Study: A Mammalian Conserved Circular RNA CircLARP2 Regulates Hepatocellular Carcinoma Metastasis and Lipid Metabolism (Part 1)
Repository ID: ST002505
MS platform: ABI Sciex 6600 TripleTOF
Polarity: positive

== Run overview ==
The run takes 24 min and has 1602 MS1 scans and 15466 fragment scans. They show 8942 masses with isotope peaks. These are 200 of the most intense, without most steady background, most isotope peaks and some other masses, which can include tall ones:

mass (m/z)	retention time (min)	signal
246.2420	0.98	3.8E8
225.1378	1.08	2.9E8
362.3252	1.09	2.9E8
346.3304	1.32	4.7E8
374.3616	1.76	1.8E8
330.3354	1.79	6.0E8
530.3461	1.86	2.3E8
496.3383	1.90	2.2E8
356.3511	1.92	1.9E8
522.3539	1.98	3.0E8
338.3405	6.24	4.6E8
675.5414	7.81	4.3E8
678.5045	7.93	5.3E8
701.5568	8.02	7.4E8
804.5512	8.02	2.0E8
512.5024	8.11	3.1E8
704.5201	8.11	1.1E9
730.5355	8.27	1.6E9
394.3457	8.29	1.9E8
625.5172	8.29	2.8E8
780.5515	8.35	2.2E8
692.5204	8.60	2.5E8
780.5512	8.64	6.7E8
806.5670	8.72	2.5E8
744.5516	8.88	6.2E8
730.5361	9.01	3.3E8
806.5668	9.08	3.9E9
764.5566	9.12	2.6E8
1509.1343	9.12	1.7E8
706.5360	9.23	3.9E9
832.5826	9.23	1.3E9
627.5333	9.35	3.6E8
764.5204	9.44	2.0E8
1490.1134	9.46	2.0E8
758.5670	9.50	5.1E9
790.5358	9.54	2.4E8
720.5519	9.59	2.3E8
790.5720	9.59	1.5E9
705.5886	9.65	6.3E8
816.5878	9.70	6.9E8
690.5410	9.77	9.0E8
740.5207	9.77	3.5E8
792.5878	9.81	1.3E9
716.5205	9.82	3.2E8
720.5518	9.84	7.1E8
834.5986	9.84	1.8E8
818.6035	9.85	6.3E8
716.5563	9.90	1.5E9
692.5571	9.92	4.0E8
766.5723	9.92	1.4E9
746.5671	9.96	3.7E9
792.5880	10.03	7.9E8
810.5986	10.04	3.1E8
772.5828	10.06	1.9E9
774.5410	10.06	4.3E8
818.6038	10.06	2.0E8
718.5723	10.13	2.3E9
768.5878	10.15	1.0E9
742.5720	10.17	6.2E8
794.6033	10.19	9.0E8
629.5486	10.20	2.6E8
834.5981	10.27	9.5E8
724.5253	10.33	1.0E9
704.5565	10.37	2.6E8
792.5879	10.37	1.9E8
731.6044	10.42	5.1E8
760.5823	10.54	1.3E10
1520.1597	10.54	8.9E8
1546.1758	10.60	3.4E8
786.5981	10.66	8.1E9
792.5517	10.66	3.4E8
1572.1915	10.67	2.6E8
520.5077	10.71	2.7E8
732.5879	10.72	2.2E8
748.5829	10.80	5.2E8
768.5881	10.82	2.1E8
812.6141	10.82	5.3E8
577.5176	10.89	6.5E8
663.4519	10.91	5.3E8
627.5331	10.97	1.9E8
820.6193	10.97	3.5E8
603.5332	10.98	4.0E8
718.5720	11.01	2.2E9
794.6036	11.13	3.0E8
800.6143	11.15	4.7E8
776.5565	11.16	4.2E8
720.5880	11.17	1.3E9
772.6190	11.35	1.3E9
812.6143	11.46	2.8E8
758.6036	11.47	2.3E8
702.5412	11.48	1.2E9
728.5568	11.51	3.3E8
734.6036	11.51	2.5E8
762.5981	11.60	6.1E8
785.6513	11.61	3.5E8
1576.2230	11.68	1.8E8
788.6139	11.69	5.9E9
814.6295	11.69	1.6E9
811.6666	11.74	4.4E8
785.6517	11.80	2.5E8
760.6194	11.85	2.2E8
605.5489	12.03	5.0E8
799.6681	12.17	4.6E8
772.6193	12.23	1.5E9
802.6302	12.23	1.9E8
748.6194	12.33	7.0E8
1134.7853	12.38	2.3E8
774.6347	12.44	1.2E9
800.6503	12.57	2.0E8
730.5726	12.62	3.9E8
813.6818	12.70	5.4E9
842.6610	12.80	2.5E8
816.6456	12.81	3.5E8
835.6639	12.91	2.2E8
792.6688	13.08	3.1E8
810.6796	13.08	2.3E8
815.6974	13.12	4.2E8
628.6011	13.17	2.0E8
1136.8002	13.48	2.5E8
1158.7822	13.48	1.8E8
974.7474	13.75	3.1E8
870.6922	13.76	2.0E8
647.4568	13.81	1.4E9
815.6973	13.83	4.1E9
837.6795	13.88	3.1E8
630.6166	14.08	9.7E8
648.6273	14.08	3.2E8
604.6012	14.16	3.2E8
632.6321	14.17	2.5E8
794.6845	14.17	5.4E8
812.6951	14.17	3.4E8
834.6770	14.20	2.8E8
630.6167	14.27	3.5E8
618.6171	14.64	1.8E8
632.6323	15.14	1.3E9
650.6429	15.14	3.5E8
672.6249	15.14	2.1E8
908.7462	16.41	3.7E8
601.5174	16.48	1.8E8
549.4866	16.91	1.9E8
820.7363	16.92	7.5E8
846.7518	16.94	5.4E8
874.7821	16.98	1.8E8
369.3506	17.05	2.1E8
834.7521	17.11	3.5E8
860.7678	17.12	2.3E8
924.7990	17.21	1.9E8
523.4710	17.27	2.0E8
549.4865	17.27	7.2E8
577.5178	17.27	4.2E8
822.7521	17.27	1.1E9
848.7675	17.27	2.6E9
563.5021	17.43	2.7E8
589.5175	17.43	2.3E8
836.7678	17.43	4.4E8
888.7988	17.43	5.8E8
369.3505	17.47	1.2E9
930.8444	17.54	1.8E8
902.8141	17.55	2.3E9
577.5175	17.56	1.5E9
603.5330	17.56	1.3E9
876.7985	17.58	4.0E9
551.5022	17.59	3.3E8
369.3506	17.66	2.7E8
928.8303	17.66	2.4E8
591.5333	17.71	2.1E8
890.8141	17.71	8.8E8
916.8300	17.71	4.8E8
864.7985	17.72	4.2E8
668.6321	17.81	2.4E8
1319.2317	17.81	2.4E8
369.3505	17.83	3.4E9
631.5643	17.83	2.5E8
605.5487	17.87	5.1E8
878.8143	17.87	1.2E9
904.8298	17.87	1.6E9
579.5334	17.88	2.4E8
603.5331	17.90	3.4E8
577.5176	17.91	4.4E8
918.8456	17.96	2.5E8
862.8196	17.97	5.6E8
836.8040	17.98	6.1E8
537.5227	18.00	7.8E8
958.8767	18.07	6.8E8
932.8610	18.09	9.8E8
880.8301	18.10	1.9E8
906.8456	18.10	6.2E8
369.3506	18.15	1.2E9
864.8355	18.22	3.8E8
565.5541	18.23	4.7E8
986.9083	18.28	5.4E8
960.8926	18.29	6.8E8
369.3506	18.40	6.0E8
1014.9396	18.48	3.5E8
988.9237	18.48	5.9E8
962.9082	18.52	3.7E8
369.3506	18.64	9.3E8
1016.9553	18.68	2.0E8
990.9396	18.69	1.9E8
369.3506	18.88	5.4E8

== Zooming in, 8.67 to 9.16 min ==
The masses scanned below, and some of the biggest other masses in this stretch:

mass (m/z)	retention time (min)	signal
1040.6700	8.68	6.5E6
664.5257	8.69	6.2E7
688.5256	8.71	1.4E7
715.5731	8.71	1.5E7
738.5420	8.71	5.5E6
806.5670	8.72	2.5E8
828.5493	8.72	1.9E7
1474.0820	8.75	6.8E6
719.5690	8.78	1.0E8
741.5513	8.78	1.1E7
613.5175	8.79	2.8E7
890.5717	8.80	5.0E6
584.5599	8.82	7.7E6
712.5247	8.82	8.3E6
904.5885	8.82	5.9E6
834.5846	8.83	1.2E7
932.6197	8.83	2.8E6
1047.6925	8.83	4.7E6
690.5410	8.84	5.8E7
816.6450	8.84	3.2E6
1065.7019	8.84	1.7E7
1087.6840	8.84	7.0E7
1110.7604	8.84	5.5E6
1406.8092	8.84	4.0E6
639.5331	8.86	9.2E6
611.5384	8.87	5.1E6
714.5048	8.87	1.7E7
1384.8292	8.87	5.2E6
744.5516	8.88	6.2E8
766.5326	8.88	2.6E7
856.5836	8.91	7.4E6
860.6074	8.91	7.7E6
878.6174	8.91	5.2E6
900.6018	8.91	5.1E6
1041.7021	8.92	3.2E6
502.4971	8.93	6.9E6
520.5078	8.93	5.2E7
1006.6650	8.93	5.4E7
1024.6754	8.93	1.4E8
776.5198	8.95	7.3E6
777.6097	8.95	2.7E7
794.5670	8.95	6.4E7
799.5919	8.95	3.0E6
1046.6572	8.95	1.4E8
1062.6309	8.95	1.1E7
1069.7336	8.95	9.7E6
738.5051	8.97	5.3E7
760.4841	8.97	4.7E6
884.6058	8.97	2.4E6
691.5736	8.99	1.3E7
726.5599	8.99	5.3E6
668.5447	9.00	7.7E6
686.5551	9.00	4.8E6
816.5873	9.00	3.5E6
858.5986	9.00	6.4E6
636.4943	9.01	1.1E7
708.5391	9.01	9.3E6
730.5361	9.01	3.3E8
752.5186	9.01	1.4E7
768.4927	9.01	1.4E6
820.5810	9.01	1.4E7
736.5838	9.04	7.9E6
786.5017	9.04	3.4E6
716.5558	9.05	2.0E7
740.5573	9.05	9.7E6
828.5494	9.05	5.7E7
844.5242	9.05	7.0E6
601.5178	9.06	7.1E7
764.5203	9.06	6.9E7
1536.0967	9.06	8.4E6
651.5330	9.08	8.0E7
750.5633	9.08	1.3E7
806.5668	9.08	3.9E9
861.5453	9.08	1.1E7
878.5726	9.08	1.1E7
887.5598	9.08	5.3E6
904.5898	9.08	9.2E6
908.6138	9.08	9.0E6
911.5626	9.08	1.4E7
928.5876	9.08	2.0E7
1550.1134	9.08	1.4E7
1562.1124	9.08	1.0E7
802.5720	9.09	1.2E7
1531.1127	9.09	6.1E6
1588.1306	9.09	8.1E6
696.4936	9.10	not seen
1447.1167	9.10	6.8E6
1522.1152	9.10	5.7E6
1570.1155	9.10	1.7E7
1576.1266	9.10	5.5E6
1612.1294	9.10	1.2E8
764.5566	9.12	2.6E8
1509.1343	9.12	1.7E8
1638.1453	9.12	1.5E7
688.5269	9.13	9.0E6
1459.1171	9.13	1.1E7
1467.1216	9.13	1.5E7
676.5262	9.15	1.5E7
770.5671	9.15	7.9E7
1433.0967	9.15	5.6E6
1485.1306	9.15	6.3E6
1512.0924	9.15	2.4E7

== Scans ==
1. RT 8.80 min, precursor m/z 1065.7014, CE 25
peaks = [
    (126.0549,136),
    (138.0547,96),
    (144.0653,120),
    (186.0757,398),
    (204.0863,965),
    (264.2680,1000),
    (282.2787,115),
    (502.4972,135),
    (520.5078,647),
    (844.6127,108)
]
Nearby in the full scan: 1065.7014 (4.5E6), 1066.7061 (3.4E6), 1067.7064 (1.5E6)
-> Tentatively CCCCCCCCCCCCCC=CC(O)C(COC1OC(CO)C(OC2OC(CO)C(O)C(OC3OC(CO)C(O)C(O)C3NC(C)=O)C2O)C(O)C1O)NC(=O)CCCCCCCCCCCCCCC or a related isomer (C54H100N2O18, [M+H]+). Confidence 0.53. Likely class: Sphingolipids.
Structure candidates for C54H100N2O18 [M+H]+, most likely first:
- CCCCCCCCCCCCCC=CC(O)C(COC1OC(CO)C(OC2OC(CO)C(O)C(OC3OC(CO)C(O)C(O)C3NC(C)=O)C2O)C(O)C1O)NC(=O)CCCCCCCCCCCCCCC, p=18%
- GA2 d18:1/16:0, CCCCCCCCCCCCCC=CC(O)C(COC1OC(CO)C(OC2OC(CO)C(OC3OC(CO)C(O)C(O)C3NC(C)=O)C(O)C2O)C(O)C1O)NC(=O)CCCCCCCCCCCCCCC, p=17%
- something else, p=65%
Peaks:
- 126.0549: C6H8NO2+
- 138.0547: C7H8NO2+
- 144.0653: C6H10NO3+
- 186.0757: C8H12NO4+
- 204.0863: C8H14NO5+
- 264.2680: C18H34N+
- 282.2787: C18H36NO+
- 502.4972: C34H64NO+

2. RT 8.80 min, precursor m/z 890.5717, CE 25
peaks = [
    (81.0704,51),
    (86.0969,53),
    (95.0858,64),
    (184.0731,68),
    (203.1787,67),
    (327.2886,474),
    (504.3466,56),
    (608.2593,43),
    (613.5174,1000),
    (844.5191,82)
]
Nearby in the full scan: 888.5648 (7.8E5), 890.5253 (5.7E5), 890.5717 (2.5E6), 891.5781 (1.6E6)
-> A weak lead: PI 37:4, C46H81O13P, [M+NH4]+. Confidence 0.53.
Peaks:
- 81.0704: C6H9+
- 95.0858: C7H11+
- 184.0731: C5H15NO4P+
- 203.1787: C15H23+
- 327.2886: C20H39O3+
- 504.3466: C26H51NO6P+
- 613.5174: C40H69O4+

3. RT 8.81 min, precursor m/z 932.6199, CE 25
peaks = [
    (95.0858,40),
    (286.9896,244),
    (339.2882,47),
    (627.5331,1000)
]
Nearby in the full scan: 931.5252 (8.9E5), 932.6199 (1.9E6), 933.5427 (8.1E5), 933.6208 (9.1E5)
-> Tentative composition C49H91NO13P+. This spectrum alone may not be enough to confirm it. Confidence 0.73.
Peaks:
- 95.0858: C7H11+
- 627.5331: C41H71O4+

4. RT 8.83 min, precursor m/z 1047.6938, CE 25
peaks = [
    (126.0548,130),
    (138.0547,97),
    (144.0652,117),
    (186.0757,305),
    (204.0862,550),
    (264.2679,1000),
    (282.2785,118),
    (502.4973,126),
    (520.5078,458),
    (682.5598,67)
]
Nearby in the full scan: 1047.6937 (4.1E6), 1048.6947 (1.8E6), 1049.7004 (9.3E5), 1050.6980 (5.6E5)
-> Comes out with scan 1, and the two masses fit one molecule, C54H100N2O18, as [M+H]+ there and [M+H-H2O]+ here. Tentatively CCCCCCCCCCCCCC=CC(O)C(COC1OC(CO)C(OC2OC(CO)C(O)C(OC3OC(CO)C(O)C(O)C3NC(C)=O)C2O)C(O)C1O)NC(=O)CCCCCCCCCCCCCCC or a related isomer (C54H100N2O18, [M+H-H2O]+). Confidence 0.53. Likely class: Sphingolipids.
Peaks:
- 126.0548: C6H8NO2+
- 138.0547: C7H8NO2+
- 144.0652: C6H10NO3+
- 186.0757: C8H12NO4+
- 204.0862: C8H14NO5+
- 264.2679: C18H34N+
- 282.2785: C18H36NO+
- 502.4973: C34H64NO+
- 682.5598: C40H76NO7+

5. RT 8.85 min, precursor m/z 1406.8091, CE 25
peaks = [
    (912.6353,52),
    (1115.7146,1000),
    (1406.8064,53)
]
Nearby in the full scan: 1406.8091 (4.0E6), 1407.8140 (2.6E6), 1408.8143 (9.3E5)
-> Tentatively GM2 d18:1/18:0, CCCCCCCCCCCCCC=CC(O)C(COC1OC(CO)C(OC2OC(CO)C(OC3OC(CO)C(O)C(O)C3NC(C)=O)C(OC3(C(=O)O)CC(O)C(NC(C)=O)C(C(O)C(O)CO)O3)C2O)C(O)C1O)NC(=O)CCCCCCCCCCCCCCCCC or a related isomer (C67H121N3O26, [M+Na]+). Confidence 0.52. Likely class: Sphingolipids. Another ion of the same compound would help confirm this.

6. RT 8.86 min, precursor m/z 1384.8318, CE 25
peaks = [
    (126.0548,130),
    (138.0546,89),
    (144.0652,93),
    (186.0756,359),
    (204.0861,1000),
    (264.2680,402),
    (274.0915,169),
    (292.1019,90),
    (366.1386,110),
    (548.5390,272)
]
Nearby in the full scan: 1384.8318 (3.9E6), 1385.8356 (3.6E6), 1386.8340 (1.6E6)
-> Appears at about the same time as scan 5, and together they fit one molecule, C67H121N3O26, as [M+Na]+ there and [M+H]+ here. Tentatively GM2 d18:1/18:0, CCCCCCCCCCCCCC=CC(O)C(COC1OC(CO)C(OC2OC(CO)C(OC3OC(CO)C(O)C(O)C3NC(C)=O)C(OC3(C(=O)O)CC(O)C(NC(C)=O)C(C(O)C(O)CO)O3)C2O)C(O)C1O)NC(=O)CCCCCCCCCCCCCCCCC or a related isomer (C67H121N3O26, [M+H]+). Confidence 0.53. Likely class: Sphingolipids.
Structure candidates for C67H121N3O26 [M+H]+, most likely first:
- GM2 d18:1/18:0, CCCCCCCCCCCCCC=CC(O)C(COC1OC(CO)C(OC2OC(CO)C(OC3OC(CO)C(O)C(O)C3NC(C)=O)C(OC3(C(=O)O)CC(O)C(NC(C)=O)C(C(O)C(O)CO)O3)C2O)C(O)C1O)NC(=O)CCCCCCCCCCCCCCCCC, p=36%
- CCCCCCCCCCCCCC=CC(O)C(COC1OC(CO)C(OC2OC(CO)C(OC3OC(COC4(C(=O)O)CC(O)C(NC(C)=O)C(C(O)C(O)CO)O4)C(O)C(O)C3NC(C)=O)C(O)C2O)C(O)C1O)NC(=O)CCCCCCCCCCCCCCCCC, p=7%
- something else, p=57%
Peaks:
- 126.0548: C6H8NO2+
- 138.0546: C7H8NO2+
- 144.0652: C6H10NO3+
- 186.0756: C8H12NO4+
- 204.0861: C8H14NO5+
- 264.2680: C18H34N+
- 274.0915: C11H16NO7+
- 292.1019: C11H18NO8+
- 366.1386: C14H24NO10+

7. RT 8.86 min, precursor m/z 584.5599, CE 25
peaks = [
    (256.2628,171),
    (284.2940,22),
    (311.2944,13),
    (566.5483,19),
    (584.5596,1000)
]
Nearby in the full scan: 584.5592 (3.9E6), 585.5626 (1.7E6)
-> Probably Cer 36:0;O3, C36H73NO4, as [M+H]+. Confidence 0.74.
Peaks:
- 256.2628: C16H34NO+
- 284.2940: C18H38NO+
- 311.2944: C20H39O2+
- 584.5596: C36H74NO4+ (precursor)

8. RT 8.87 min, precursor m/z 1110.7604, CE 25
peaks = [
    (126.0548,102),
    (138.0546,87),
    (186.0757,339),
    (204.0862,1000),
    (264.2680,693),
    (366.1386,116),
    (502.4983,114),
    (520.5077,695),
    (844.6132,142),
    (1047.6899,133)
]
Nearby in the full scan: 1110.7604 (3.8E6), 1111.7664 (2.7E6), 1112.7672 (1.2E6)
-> Tentatively GA2 d18:1/18:0, CCCCCCCCCCCCCC=CC(O)C(COC1OC(CO)C(OC2OC(CO)C(OC3OC(CO)C(O)C(O)C3NC(C)=O)C(O)C2O)C(O)C1O)NC(=O)CCCCCCCCCCCCCCCCC or a related isomer (C56H104N2O18, [M+NH4]+). Confidence 0.53. Likely class: Sphingolipids.
Structure candidates for C56H104N2O18 [M+NH4]+, most likely first:
- GA2 d18:1/18:0, CCCCCCCCCCCCCC=CC(O)C(COC1OC(CO)C(OC2OC(CO)C(OC3OC(CO)C(O)C(O)C3NC(C)=O)C(O)C2O)C(O)C1O)NC(=O)CCCCCCCCCCCCCCCCC, p=7%
- CCCCCCCCCCCCCC=CC(O)C(COC1OC(CO)C(OC2OC(CO)C(O)C(OC3OC(CO)C(O)C(O)C3NC(C)=O)C2O)C(O)C1O)NC(=O)CCCCCCCCCCCCCCCCC, p=4%
- something else, p=89%
Peaks:
- 126.0548: C6H8NO2+
- 138.0546: C7H8NO2+
- 186.0757: C8H12NO4+
- 204.0862: C8H14NO5+
- 264.2680: C18H34N+
- 366.1386: C14H24NO10+
- 502.4983: C34H64NO+

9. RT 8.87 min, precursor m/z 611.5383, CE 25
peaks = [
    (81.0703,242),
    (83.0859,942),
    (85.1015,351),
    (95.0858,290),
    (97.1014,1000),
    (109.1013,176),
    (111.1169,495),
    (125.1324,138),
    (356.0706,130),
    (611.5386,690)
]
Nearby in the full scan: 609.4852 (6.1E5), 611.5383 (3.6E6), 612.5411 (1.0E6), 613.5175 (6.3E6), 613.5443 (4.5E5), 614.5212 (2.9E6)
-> Ranked ion formulas (unconfirmed): C41H71O3+ 0.90. Top candidate: [M+H]+ of C41H70O3. Under C41H71O3+: fragments: 125.1324 C9H17+, 111.1169 C8H15+, 109.1013 C8H13+, 97.1014 C7H13+, 95.0858 C7H11+, 85.1015 C6H13+, 83.0859 C6H11+, 81.0703 C6H9+. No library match.

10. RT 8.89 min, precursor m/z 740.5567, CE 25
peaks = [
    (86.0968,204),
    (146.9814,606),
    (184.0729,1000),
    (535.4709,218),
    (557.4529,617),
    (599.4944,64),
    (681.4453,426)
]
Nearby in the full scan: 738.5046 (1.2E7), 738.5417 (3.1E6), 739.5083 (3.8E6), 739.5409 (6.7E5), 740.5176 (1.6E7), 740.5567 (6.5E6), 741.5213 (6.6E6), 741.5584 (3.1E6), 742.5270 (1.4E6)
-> Composition C42H79NO7P+; not identified further. This scan alone may not settle the call. The spectrum may be mixed.

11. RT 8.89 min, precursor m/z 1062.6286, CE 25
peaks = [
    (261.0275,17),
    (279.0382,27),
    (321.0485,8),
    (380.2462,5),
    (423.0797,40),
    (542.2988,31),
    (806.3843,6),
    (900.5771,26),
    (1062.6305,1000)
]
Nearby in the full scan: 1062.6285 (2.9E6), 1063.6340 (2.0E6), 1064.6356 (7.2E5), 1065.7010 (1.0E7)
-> Tentative composition C52H97KNO18+. Another ion of the same compound would help confirm this. Confidence 0.62.
Peaks:
- 261.0275: C12H7NO6+•
- 279.0382: C12H9NO7+•
- 321.0485: C14H11NO8+•
- 1062.6305: C52H97KNO18+ (precursor)

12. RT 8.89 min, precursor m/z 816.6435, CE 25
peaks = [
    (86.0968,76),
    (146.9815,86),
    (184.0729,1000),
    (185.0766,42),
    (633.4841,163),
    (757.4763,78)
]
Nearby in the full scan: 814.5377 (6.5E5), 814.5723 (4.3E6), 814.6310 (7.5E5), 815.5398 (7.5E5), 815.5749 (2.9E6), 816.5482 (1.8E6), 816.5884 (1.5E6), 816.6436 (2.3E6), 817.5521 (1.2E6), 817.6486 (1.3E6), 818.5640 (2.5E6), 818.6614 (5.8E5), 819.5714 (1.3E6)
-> C46H91NO8P+; most likely C46H90NO8P as [M+H]+. No structure assigned. Confidence 0.82. Likely class: Glycerophospholipids. This scan alone may not settle the call. The spectrum may be mixed.
Peaks:
- 86.0968: C5H12N+
- 184.0729: C5H15NO4P+
- 633.4841: C35H70O7P+

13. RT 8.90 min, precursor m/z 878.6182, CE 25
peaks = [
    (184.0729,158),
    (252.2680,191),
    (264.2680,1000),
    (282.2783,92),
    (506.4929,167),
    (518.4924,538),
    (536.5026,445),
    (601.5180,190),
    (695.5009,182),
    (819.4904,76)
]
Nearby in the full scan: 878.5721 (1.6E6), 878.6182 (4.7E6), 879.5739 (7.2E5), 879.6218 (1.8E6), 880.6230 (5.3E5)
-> A weak lead: Hex2Cer 34:1;O3, C46H87NO14, [M+H]+. Confidence 0.71.
Peaks:
- 252.2680: C17H34N+
- 264.2680: C18H34N+
- 282.2783: C18H36NO+
- 506.4929: C33H64NO2+
- 518.4924: C34H64NO2+
- 536.5026: C34H66NO3+

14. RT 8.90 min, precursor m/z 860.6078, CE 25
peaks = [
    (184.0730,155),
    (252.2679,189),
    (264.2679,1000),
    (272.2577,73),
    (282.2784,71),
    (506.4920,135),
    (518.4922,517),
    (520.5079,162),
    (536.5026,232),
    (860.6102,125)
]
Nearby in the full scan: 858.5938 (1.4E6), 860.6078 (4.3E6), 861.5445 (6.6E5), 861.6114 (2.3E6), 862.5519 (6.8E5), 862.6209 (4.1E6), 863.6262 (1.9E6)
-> Comes out with scan 13, and the two masses fit one molecule, C46H87NO14, as [M+H]+ there and [M+H-H2O]+ here. From this scan alone: A weak lead: Hex2Cer 34:2;O2, C46H85NO13, [M+H]+. Confidence 0.53.
Peaks:
- 252.2679: C17H34N+
- 264.2679: C18H34N+
- 272.2577: C16H34NO2+
- 282.2784: C18H36NO+
- 506.4920: C33H64NO2+
- 518.4922: C34H64NO2+
- 520.5079: C34H66NO2+
- 536.5026: C34H66NO3+
- 860.6102: C46H86NO13+ (precursor)

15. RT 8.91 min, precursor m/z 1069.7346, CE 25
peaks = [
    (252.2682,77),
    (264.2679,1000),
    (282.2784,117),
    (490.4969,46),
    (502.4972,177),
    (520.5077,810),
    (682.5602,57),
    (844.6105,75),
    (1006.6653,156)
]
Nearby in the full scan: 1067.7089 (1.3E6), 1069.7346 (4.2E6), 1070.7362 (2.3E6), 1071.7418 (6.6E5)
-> Tentatively iGb3Cer d18:1/18:0, CCCCCCCCCCCCCC=CC(O)C(COC1OC(CO)C(OC2OC(CO)C(O)C(OC3OC(CO)C(O)C(O)C3O)C2O)C(O)C1O)NC(=O)CCCCCCCCCCCCCCCCC or a related isomer (C54H101NO18, [M+NH4]+). Confidence 0.53. Likely class: Sphingolipids.
Peaks:
- 252.2682: C17H34N+
- 264.2679: C18H34N+
- 282.2784: C18H36NO+
- 490.4969: C33H64NO+
- 502.4972: C34H64NO+
- 682.5602: C40H76NO7+
- 1006.6653: C52H96NO17+

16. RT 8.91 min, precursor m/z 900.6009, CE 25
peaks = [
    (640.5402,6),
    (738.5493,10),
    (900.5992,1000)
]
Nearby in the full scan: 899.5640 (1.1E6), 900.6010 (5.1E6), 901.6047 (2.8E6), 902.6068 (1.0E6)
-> Comes out with scan 13, and the two masses fit one molecule, C46H87NO14, as [M+H]+ there and [M+Na]+ here. A weak lead: Hex2Cer 34:1;O3, C46H87NO14, [M+Na]+. Another ion of the same compound would help confirm this. Confidence 0.69.
Peaks:
- 640.5402: C40H73NaO4+•
- 738.5493: C40H77NNaO9+
- 900.5992: C46H87NNaO14+ (precursor)

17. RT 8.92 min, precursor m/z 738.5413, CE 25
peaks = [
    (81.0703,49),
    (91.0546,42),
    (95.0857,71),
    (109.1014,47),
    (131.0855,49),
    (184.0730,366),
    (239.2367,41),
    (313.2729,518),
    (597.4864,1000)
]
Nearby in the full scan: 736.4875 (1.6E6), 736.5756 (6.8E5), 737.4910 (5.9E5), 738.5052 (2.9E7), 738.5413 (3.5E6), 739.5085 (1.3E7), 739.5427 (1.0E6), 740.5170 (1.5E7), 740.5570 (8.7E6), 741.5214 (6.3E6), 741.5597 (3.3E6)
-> Tentative composition C42H77NO7P+. Confidence 0.55. The spectrum may be mixed.
Peaks:
- 81.0703: C6H9+
- 91.0546: C7H7+
- 95.0857: C7H11+
- 109.1014: C8H13+
- 131.0855: C10H11+
- 184.0730: C5H15NO4P+
- 239.2367: C16H31O+
- 313.2729: C19H37O3+

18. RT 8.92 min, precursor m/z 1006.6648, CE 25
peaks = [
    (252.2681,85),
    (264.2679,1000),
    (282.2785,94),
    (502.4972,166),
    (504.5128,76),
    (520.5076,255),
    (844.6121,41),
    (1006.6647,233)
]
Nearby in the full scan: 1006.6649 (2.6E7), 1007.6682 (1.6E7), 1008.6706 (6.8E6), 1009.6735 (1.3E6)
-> C52H96NO17+; most likely C52H97NO18 as [M+H-H2O]+. No structure assigned. Confidence 0.98. Likely class: Sphingolipids.
Structure candidates for C52H97NO18 [M+H-H2O]+, most likely first:
- CCCCCCCCCCCCCC=CC(O)C(COC1OC(CO)C(OC2OC(CO)C(OC3OC(CO)C(O)C(O)C3O)C(O)C2O)C(O)C1O)NC(=O)CCCCCCCCCCCCCCC, p=24%
- iGb3Cer d18:1/16:0, CCCCCCCCCCCCCC=CC(O)C(COC1OC(CO)C(OC2OC(CO)C(O)C(OC3OC(CO)C(O)C(O)C3O)C2O)C(O)C1O)NC(=O)CCCCCCCCCCCCCCC, p=6%
- CCCCCCCCCCCCCC=CC(O)C(COC1OC(COC2OC(COC3OC(CO)C(O)C(O)C3O)C(O)C(O)C2O)C(O)C(O)C1O)NC(=O)CCCCCCCCCCCCCCC, p=4%
- something else, p=66%
Peaks:
- 252.2681: C17H34N+
- 264.2679: C18H34N+
- 282.2785: C18H36NO+
- 502.4972: C34H64NO+
- 504.5128: C34H66NO+
- 1006.6647: C52H96NO17+ (precursor)

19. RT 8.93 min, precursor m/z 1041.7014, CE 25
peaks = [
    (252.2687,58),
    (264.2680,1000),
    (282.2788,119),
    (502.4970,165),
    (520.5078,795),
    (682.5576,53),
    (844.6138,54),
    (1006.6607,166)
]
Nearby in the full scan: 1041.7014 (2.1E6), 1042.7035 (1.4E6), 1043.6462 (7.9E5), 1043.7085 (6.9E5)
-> Appears at about the same time as scan 18, and the two masses fit one molecule, C52H97NO18, as [M+H-H2O]+ there and [M+NH4]+ here. Tentatively iGb3Cer d18:1/16:0, CCCCCCCCCCCCCC=CC(O)C(COC1OC(CO)C(OC2OC(CO)C(O)C(OC3OC(CO)C(O)C(O)C3O)C2O)C(O)C1O)NC(=O)CCCCCCCCCCCCCCC or a related isomer (C52H97NO18, [M+NH4]+). Confidence 0.52. Likely class: Sphingolipids.
Peaks:
- 252.2687: C17H34N+
- 264.2680: C18H34N+
- 282.2788: C18H36NO+
- 502.4970: C34H64NO+
- 844.6138: C46H86NO12+

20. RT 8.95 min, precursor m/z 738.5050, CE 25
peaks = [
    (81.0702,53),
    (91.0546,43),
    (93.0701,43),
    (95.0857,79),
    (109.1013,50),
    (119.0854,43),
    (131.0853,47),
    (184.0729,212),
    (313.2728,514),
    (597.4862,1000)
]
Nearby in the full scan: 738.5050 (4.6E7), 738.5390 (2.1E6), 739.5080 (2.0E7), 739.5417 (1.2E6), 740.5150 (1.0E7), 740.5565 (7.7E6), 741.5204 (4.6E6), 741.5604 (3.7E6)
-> Composition C41H73NO8P+; not identified further.

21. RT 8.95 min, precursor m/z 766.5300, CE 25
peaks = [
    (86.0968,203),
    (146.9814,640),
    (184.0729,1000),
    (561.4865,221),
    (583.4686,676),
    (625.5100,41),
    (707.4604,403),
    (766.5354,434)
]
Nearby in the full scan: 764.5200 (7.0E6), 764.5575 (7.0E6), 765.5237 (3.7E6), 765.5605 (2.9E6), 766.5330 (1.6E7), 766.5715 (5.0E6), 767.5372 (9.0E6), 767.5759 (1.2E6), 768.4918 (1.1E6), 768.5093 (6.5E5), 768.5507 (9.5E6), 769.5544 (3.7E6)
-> Mass differences fit C3H9N to 707.4604. Low-mass fragments fit 86.0968 C5H12N+. No confident formula. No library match.

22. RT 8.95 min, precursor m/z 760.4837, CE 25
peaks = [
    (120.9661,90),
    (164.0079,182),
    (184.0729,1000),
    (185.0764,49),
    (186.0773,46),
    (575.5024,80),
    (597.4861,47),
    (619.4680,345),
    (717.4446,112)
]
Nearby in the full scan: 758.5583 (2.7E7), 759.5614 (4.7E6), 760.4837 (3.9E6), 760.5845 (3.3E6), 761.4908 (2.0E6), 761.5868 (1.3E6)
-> Tentative composition C41H72NNaO8P+. Confidence 0.87. Likely class: Glycerophospholipids.
Peaks:
- 164.0079: C2H8NNaO4P+
- 717.4446: C39H67NaO8P+ (C2H5N lost)

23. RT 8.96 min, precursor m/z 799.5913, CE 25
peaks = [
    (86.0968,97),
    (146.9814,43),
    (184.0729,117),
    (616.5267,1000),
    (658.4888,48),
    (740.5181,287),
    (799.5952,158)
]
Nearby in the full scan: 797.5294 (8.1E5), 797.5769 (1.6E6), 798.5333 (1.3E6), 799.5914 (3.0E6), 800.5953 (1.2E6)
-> A weak lead: SM 37:1;O4, C42H85N2O8P, [M+Na]+. Confidence 0.59.
Peaks:
- 86.0968: C5H12N+
- 146.9814: C2H5NaO4P+
- 616.5267: C37H71NNaO4+
- 740.5181: C39H76NNaO8P+ (C3H9N lost)
- 799.5952: C42H85N2NaO8P+ (precursor)

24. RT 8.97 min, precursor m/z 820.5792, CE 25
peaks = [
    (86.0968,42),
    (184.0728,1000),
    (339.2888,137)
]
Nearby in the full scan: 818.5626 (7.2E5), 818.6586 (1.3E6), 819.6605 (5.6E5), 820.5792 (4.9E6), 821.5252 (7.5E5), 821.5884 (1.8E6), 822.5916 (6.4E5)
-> Tentative composition C47H83NO8P+.
Peaks:
- 86.0968: C5H12N+
- 184.0728: C5H15NO4P+
- 339.2888: C21H39O3+

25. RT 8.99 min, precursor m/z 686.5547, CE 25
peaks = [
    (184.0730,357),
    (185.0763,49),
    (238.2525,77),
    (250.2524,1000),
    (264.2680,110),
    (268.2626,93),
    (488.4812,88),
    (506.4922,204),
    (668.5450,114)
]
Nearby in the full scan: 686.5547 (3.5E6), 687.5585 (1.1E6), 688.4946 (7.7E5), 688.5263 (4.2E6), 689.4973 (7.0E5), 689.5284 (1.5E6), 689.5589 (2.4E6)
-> Mass differences fit H2O to 668.5450, C6H12O6 to 506.4922. No confident formula. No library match.

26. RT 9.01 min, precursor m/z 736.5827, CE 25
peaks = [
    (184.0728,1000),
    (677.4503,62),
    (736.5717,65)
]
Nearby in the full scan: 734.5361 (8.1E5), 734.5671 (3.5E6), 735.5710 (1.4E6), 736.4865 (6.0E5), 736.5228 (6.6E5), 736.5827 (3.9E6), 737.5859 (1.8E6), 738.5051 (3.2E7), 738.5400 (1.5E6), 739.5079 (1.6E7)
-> A weak lead: PC O-32:0;O, C40H82NO8P, [M+H]+. Confidence 0.80.
Peaks:
- 184.0728: C5H15NO4P+

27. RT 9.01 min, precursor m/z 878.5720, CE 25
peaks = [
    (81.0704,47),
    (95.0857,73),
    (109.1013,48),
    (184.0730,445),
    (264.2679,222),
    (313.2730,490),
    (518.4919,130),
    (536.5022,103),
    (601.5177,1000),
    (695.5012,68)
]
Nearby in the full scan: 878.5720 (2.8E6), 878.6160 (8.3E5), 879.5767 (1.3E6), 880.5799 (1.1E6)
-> Composition C45H85NO13P+; not identified further. Confidence 0.96. Likely class: Glycerophospholipids. This scan alone may not settle the call.
Peaks:
- 81.0704: C6H9+
- 95.0857: C7H11+
- 109.1013: C8H13+
- 184.0730: C5H15NO4P+
- 264.2679: C18H34N+
- 313.2730: C19H37O3+
- 518.4919: C34H64NO2+
- 536.5022: C34H66NO3+
- 601.5177: C39H69O4+
- 695.5012: C40H72O7P+

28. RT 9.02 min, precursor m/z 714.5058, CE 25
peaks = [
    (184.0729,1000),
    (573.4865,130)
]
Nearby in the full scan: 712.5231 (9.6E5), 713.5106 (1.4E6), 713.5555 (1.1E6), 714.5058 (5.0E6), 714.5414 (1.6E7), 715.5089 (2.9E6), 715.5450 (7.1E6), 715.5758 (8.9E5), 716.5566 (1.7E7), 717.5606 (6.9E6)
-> Tentative composition C39H73NO8P+. Confidence 0.88. Likely class: Glycerophospholipids. The spectrum may be mixed.
Peaks:
- 184.0729: C5H15NO4P+
- 573.4865: C37H65O4+

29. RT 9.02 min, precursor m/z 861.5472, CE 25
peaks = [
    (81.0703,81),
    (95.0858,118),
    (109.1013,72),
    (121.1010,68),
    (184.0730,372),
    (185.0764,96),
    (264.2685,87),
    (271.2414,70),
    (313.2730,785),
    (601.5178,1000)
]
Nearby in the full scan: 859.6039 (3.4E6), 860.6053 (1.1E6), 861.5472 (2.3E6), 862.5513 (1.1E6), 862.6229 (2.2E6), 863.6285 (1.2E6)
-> Low-mass fragments fit 121.1010 C9H13+, 109.1013 C8H13+, 95.0858 C7H11+, 81.0703 C6H9+. No confident formula. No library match.

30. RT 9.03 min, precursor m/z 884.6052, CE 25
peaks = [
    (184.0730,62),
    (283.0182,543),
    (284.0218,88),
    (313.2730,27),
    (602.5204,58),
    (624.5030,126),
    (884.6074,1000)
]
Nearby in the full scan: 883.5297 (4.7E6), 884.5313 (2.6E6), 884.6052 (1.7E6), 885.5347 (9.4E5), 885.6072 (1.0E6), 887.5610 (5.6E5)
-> Tentative composition C46H87NNaO13+. Another ion of the same compound would help confirm this. The spectrum may be mixed.

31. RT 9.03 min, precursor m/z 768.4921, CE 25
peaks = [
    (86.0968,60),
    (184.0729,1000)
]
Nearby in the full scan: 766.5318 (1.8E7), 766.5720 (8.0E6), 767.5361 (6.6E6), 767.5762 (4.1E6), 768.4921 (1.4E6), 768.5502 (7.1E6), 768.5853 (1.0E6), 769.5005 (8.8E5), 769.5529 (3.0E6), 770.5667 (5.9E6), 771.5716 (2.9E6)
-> C40H76KNO8P+; most likely C40H76NO8P as [M+K]+. No structure assigned. Confidence 0.73. Likely class: Glycerophospholipids. Another ion of the same compound would help confirm this. The spectrum may be mixed.
Peaks:
- 86.0968: C5H12N+

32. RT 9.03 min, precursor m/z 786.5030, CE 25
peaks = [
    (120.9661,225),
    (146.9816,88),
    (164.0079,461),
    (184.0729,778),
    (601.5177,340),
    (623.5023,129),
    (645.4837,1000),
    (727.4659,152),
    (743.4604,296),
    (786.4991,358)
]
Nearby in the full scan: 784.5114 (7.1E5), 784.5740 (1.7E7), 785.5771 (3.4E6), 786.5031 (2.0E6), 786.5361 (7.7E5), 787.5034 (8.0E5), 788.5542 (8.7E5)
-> Composition C43H74NNaO8P+; not identified further. Confidence 0.96. Likely class: Glycerophospholipids. Another ion of the same compound would help confirm this.
Peaks:
- 146.9816: C2H5NaO4P+
- 164.0079: C2H8NNaO4P+
- 727.4659: C41H69NaO7P+ (C2H5NO lost)
- 743.4604: C41H69NaO8P+ (C2H5N lost)
- 786.4991: C43H74NNaO8P+ (precursor)

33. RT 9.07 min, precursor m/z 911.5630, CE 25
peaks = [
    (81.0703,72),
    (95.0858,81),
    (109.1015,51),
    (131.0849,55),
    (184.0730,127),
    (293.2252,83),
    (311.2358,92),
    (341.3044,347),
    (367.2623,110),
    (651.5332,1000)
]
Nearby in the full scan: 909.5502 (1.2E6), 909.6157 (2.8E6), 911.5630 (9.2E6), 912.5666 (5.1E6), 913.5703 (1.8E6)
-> Probably PI 40:6, C49H83O13P, as [M+H]+. Confidence 0.74.
Peaks:
- 81.0703: C6H9+
- 95.0858: C7H11+
- 109.1015: C8H13+
- 131.0849: C10H11+
- 341.3044: C21H41O3+
- 367.2623: C25H35O2+

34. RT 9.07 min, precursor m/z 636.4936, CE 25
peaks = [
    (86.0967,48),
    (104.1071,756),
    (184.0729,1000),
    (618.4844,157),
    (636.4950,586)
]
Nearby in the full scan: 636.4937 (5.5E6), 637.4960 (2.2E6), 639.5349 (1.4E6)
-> A weak lead: LPC 26:0, C34H70NO7P, [M+H]+. Confidence 0.57.
Peaks:
- 86.0967: C5H12N+
- 104.1071: C5H14NO+
- 184.0729: C5H15NO4P+
- 618.4844: C34H69NO6P+ (H2O lost)
- 636.4950: C34H71NO7P+ (precursor)

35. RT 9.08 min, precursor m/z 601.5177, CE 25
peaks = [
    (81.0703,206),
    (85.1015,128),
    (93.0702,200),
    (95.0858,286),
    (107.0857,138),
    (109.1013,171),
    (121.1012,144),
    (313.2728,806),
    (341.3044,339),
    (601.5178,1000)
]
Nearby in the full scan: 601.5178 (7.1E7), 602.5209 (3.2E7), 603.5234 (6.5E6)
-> Tentative composition C39H69O4+. Confidence 0.78.
Peaks:
- 81.0703: C6H9+
- 85.1015: C6H13+
- 93.0702: C7H9+
- 95.0858: C7H11+
- 107.0857: C8H11+
- 109.1013: C8H13+
- 121.1012: C9H13+
- 313.2728: C19H37O3+
- 341.3044: C21H41O3+
- 601.5178: C39H69O4+ (precursor)

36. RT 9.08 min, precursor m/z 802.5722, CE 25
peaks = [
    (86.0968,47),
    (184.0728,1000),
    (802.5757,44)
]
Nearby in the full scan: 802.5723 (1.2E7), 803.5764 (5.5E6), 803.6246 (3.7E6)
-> C47H81NO7P+; most likely C47H80NO7P as [M+H]+. No structure assigned. Confidence 0.83. Likely class: Glycerophospholipids.
Peaks:
- 86.0968: C5H12N+
- 184.0728: C5H15NO4P+
- 802.5757: C47H81NO7P+ (precursor)

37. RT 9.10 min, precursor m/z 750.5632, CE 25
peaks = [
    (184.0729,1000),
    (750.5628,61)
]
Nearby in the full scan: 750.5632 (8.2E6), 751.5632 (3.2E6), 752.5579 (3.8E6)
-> Composition C40H81NO9P+; not identified further. Confidence 1.00. Likely class: Glycerophospholipids.
Peaks:
- 184.0729: C5H15NO4P+
- 750.5628: C40H81NO9P+ (precursor)

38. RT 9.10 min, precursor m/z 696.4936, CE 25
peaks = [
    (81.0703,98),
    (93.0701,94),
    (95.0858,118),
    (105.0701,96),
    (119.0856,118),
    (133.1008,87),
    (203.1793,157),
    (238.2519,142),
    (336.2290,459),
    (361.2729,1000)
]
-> C39H71NO7P+; most likely C39H70NO7P as [M+H]+. No structure assigned. Confidence 0.99. Likely class: Glycerophospholipids.
Peaks:
- 81.0703: C6H9+
- 93.0701: C7H9+
- 95.0858: C7H11+
- 105.0701: C8H9+
- 119.0856: C9H11+
- 133.1008: C10H13+
- 203.1793: C15H23+
- 336.2290: C16H35NO4P+
- 361.2729: C23H37O3+

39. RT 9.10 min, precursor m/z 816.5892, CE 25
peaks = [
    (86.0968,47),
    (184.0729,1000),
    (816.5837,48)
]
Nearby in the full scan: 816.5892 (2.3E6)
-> Tentative composition C46H84NNaO7P+. Confidence 0.57. Likely class: Glycerophospholipids.
Peaks:
- 86.0968: C5H12N+
- 816.5837: C46H84NNaO7P+ (precursor)

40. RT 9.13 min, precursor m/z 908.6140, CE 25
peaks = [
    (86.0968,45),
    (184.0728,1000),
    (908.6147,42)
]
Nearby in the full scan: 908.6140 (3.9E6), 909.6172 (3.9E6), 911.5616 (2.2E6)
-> A weak lead: PC 46:11, C54H86NO8P, [M+H]+. Confidence 0.63.
Peaks:
- 86.0968: C5H12N+
- 184.0728: C5H15NO4P+
- 908.6147: C54H87NO8P+ (precursor)

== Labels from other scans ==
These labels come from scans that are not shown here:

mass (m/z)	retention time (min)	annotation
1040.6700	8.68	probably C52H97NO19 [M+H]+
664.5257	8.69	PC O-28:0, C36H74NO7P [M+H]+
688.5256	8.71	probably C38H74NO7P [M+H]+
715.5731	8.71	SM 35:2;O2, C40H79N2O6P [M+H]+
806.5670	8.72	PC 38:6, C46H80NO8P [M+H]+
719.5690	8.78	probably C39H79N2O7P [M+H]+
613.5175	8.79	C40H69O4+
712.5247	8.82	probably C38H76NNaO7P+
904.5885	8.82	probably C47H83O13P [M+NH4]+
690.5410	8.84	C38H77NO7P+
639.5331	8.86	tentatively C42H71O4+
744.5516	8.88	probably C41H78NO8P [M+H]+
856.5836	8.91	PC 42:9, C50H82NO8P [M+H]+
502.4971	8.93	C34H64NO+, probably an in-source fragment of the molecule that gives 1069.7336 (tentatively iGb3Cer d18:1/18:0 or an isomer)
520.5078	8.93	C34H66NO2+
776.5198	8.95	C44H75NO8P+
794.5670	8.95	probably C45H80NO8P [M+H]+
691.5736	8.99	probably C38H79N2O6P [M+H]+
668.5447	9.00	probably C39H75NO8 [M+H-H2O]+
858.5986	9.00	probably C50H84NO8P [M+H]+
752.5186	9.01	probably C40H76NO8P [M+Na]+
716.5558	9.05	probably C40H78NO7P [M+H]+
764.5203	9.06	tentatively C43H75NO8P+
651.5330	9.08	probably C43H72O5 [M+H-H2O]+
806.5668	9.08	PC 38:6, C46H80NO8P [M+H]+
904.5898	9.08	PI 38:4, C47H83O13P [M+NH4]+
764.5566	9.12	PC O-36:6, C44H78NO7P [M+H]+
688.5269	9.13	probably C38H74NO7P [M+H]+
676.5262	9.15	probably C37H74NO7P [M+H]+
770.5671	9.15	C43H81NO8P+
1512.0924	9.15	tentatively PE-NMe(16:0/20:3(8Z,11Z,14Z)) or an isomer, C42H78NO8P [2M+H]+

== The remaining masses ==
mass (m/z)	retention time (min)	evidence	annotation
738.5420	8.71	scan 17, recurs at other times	tentatively C42H77NO7P+ (the spectrum may be mixed) (perhaps background, or a peak's tail)
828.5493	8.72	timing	probably [M+Na]+ of the molecule that gives 806.5670 (PC 38:6)
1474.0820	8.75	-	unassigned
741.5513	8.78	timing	probably [M+Na]+ of the molecule that gives 719.5690 (C39H79N2O7P)
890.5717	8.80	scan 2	tentatively PI 37:4, C46H81O13P [M+NH4]+
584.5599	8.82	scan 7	likely Cer 36:0;O3, C36H73NO4 [M+H]+
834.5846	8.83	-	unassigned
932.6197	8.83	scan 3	tentatively C49H91NO13P+
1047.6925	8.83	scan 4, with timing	probably [M+H-H2O]+ of the molecule that gives 1065.7019 (C54H100N2O18)
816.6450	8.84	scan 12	probably C46H90NO8P [M+H]+ (the spectrum may be mixed)
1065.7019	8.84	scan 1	tentatively CCCCCCCCCCCCCC=CC(O)C(COC1OC(CO)C(OC2OC(CO)C(O)C(OC3OC(CO)C(O)C(O)C3NC(C)=O)C2O)C(O)C1O)NC(=O)CCCCCCCCCCCCCCC or an isomer, C54H100N2O18 [M+H]+
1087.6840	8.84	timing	probably [M+Na]+ of the molecule that gives 1065.7019 (C54H100N2O18)
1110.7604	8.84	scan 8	tentatively GA2 d18:1/18:0 or an isomer, C56H104N2O18 [M+NH4]+
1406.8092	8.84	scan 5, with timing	probably [M+Na]+ of the molecule that gives 1384.8292 (tentatively GM2 d18:1/18:0 or an isomer)
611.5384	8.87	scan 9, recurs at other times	unassigned (perhaps background, or a peak's tail)
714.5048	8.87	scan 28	tentatively C39H73NO8P+ (the spectrum may be mixed)
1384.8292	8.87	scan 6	tentatively GM2 d18:1/18:0 or an isomer, C67H121N3O26 [M+H]+
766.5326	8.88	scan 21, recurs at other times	unassigned (perhaps background, or a peak's tail)
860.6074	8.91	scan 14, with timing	tentatively Hex2Cer 34:2;O2, C46H85NO13 [M+H]+, though it may just be [M+H-H2O]+ of the molecule that gives 878.6174 (tentatively Hex2Cer 34:1;O3)
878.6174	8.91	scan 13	tentatively Hex2Cer 34:1;O3, C46H87NO14 [M+H]+
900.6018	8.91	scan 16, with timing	probably [M+Na]+ of the molecule that gives 878.6174 (tentatively Hex2Cer 34:1;O3)
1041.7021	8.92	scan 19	tentatively iGb3Cer d18:1/16:0 or an isomer, C52H97NO18 [M+NH4]+
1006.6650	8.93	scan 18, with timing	probably [M+H-H2O]+ of the molecule that gives 1041.7021 (tentatively iGb3Cer d18:1/16:0 or an isomer)
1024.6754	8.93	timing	probably [M+H]+ of the molecule that gives 1041.7021 (tentatively iGb3Cer d18:1/16:0 or an isomer)
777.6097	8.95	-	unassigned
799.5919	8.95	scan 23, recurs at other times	tentatively SM 37:1;O4, C42H85N2O8P [M+Na]+ (perhaps background, or a peak's tail)
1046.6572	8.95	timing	probably [M+Na]+ of the molecule that gives 1041.7021 (tentatively iGb3Cer d18:1/16:0 or an isomer)
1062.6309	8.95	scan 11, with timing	probably [M+K]+ of the molecule that gives 1041.7021 (tentatively iGb3Cer d18:1/16:0 or an isomer)
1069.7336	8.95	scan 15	tentatively iGb3Cer d18:1/18:0 or an isomer, C54H101NO18 [M+NH4]+
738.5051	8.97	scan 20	probably C41H73NO8P+
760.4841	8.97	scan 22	tentatively C41H72NNaO8P+
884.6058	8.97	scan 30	tentatively C46H87NNaO13+ (the spectrum may be mixed)
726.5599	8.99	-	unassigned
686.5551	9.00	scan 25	unassigned
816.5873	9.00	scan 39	tentatively C46H84NNaO7P+
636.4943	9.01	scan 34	tentatively LPC 26:0, C34H70NO7P [M+H]+
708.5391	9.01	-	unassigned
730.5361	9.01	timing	probably [M+H]+ of the molecule that gives 752.5186 (C40H76NO8P)
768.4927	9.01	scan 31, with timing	probably [M+K]+ of the molecule that gives 752.5186 (C40H76NO8P)
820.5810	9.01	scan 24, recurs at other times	tentatively C47H83NO8P+ (perhaps background, or a peak's tail)
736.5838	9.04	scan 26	tentatively PC O-32:0;O, C40H82NO8P [M+H]+
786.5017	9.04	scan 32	probably C43H74NNaO8P+
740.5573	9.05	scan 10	probably C42H79NO7P+ (the spectrum may be mixed)
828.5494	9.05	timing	probably [M+Na]+ of the molecule that gives 806.5668 (PC 38:6)
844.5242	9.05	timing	probably [M+K]+ of the molecule that gives 806.5668 (PC 38:6)
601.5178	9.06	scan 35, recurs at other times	tentatively C39H69O4+ (perhaps background, or a peak's tail)
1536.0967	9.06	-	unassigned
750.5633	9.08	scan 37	C40H81NO9P+
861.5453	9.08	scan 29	unassigned
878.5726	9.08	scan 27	probably C45H85NO13P+
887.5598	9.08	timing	probably [M+H]+ of the molecule that gives 904.5898 (PI 38:4)
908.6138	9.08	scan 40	tentatively PC 46:11, C54H86NO8P [M+H]+
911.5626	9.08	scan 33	likely PI 40:6, C49H83O13P [M+H]+
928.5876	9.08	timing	probably [M+NH4]+ of the molecule that gives 911.5626 (likely PI 40:6)
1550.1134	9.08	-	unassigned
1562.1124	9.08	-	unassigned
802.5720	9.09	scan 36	probably C47H80NO7P [M+H]+
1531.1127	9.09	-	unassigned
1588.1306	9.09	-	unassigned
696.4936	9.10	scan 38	probably C39H70NO7P [M+H]+ (not in the survey scan, so doubtful)
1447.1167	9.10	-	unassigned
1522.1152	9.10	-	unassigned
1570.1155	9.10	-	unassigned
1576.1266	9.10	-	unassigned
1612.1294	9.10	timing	probably [2M+H]+ of the molecule that gives 806.5668 (PC 38:6)
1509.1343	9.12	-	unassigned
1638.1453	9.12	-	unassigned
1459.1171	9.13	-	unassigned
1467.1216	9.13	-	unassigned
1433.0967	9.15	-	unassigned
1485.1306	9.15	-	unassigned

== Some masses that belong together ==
- At 8.72 min, 2 masses probably come from one molecule, PC 38:6 (C46H80NO8P): 806.5670 [M+H]+ and 828.5493 [M+Na]+.
- At 8.78 min, 2 masses probably come from one molecule, C39H79N2O7P: 719.5690 [M+H]+ and 741.5513 [M+Na]+.
- At 8.84 min, 3 masses probably come from one molecule, tentatively CCCCCCCCCCCCCC=CC(O)C(COC1OC(CO)C(OC2OC(CO)C(O)C(OC3OC(CO)C(O)C(O)C3NC(C)=O)C2O)C(O)C1O)NC(=O)CCCCCCCCCCCCCCC or an isomer (C54H100N2O18): 1065.7019 [M+H]+, 1087.6840 [M+Na]+ and 1047.6925 [M+H-H2O]+.
- At 8.87 min, 2 masses probably come from one molecule, tentatively GM2 d18:1/18:0 or an isomer (C67H121N3O26): 1384.8292 [M+H]+ and 1406.8092 [M+Na]+.
- At 8.91 min, 2 masses probably come from one molecule, tentatively Hex2Cer 34:1;O3 (C46H87NO14): 878.6174 [M+H]+ and 900.6018 [M+Na]+.
- At 8.92 min, 5 masses probably come from one molecule, tentatively iGb3Cer d18:1/16:0 or an isomer (C52H97NO18): 1041.7021 [M+NH4]+, 1024.6754 [M+H]+, 1046.6572 [M+Na]+, 1062.6309 [M+K]+ and 1006.6650 [M+H-H2O]+.
- At 8.95 min, 2 masses probably come from one molecule, tentatively iGb3Cer d18:1/18:0 or an isomer (C54H101NO18): 1069.7336 [M+NH4]+ and 502.4971 fragment.
- At 9.01 min, 3 masses probably come from one molecule, C40H76NO8P: 752.5186 [M+Na]+, 730.5361 [M+H]+ and 768.4927 [M+K]+.
- At 9.08 min, 2 masses probably come from one molecule, likely PI 40:6 (C49H83O13P): 911.5626 [M+H]+ and 928.5876 [M+NH4]+.
- At 9.08 min, 4 masses probably come from one molecule, PC 38:6 (C46H80NO8P): 806.5668 [M+H]+, 828.5494 [M+Na]+, 844.5242 [M+K]+ and 1612.1294 [2M+H]+.
- At 9.08 min, 2 masses probably come from one molecule, PI 38:4 (C47H83O13P): 904.5898 [M+NH4]+ and 887.5598 [M+H]+.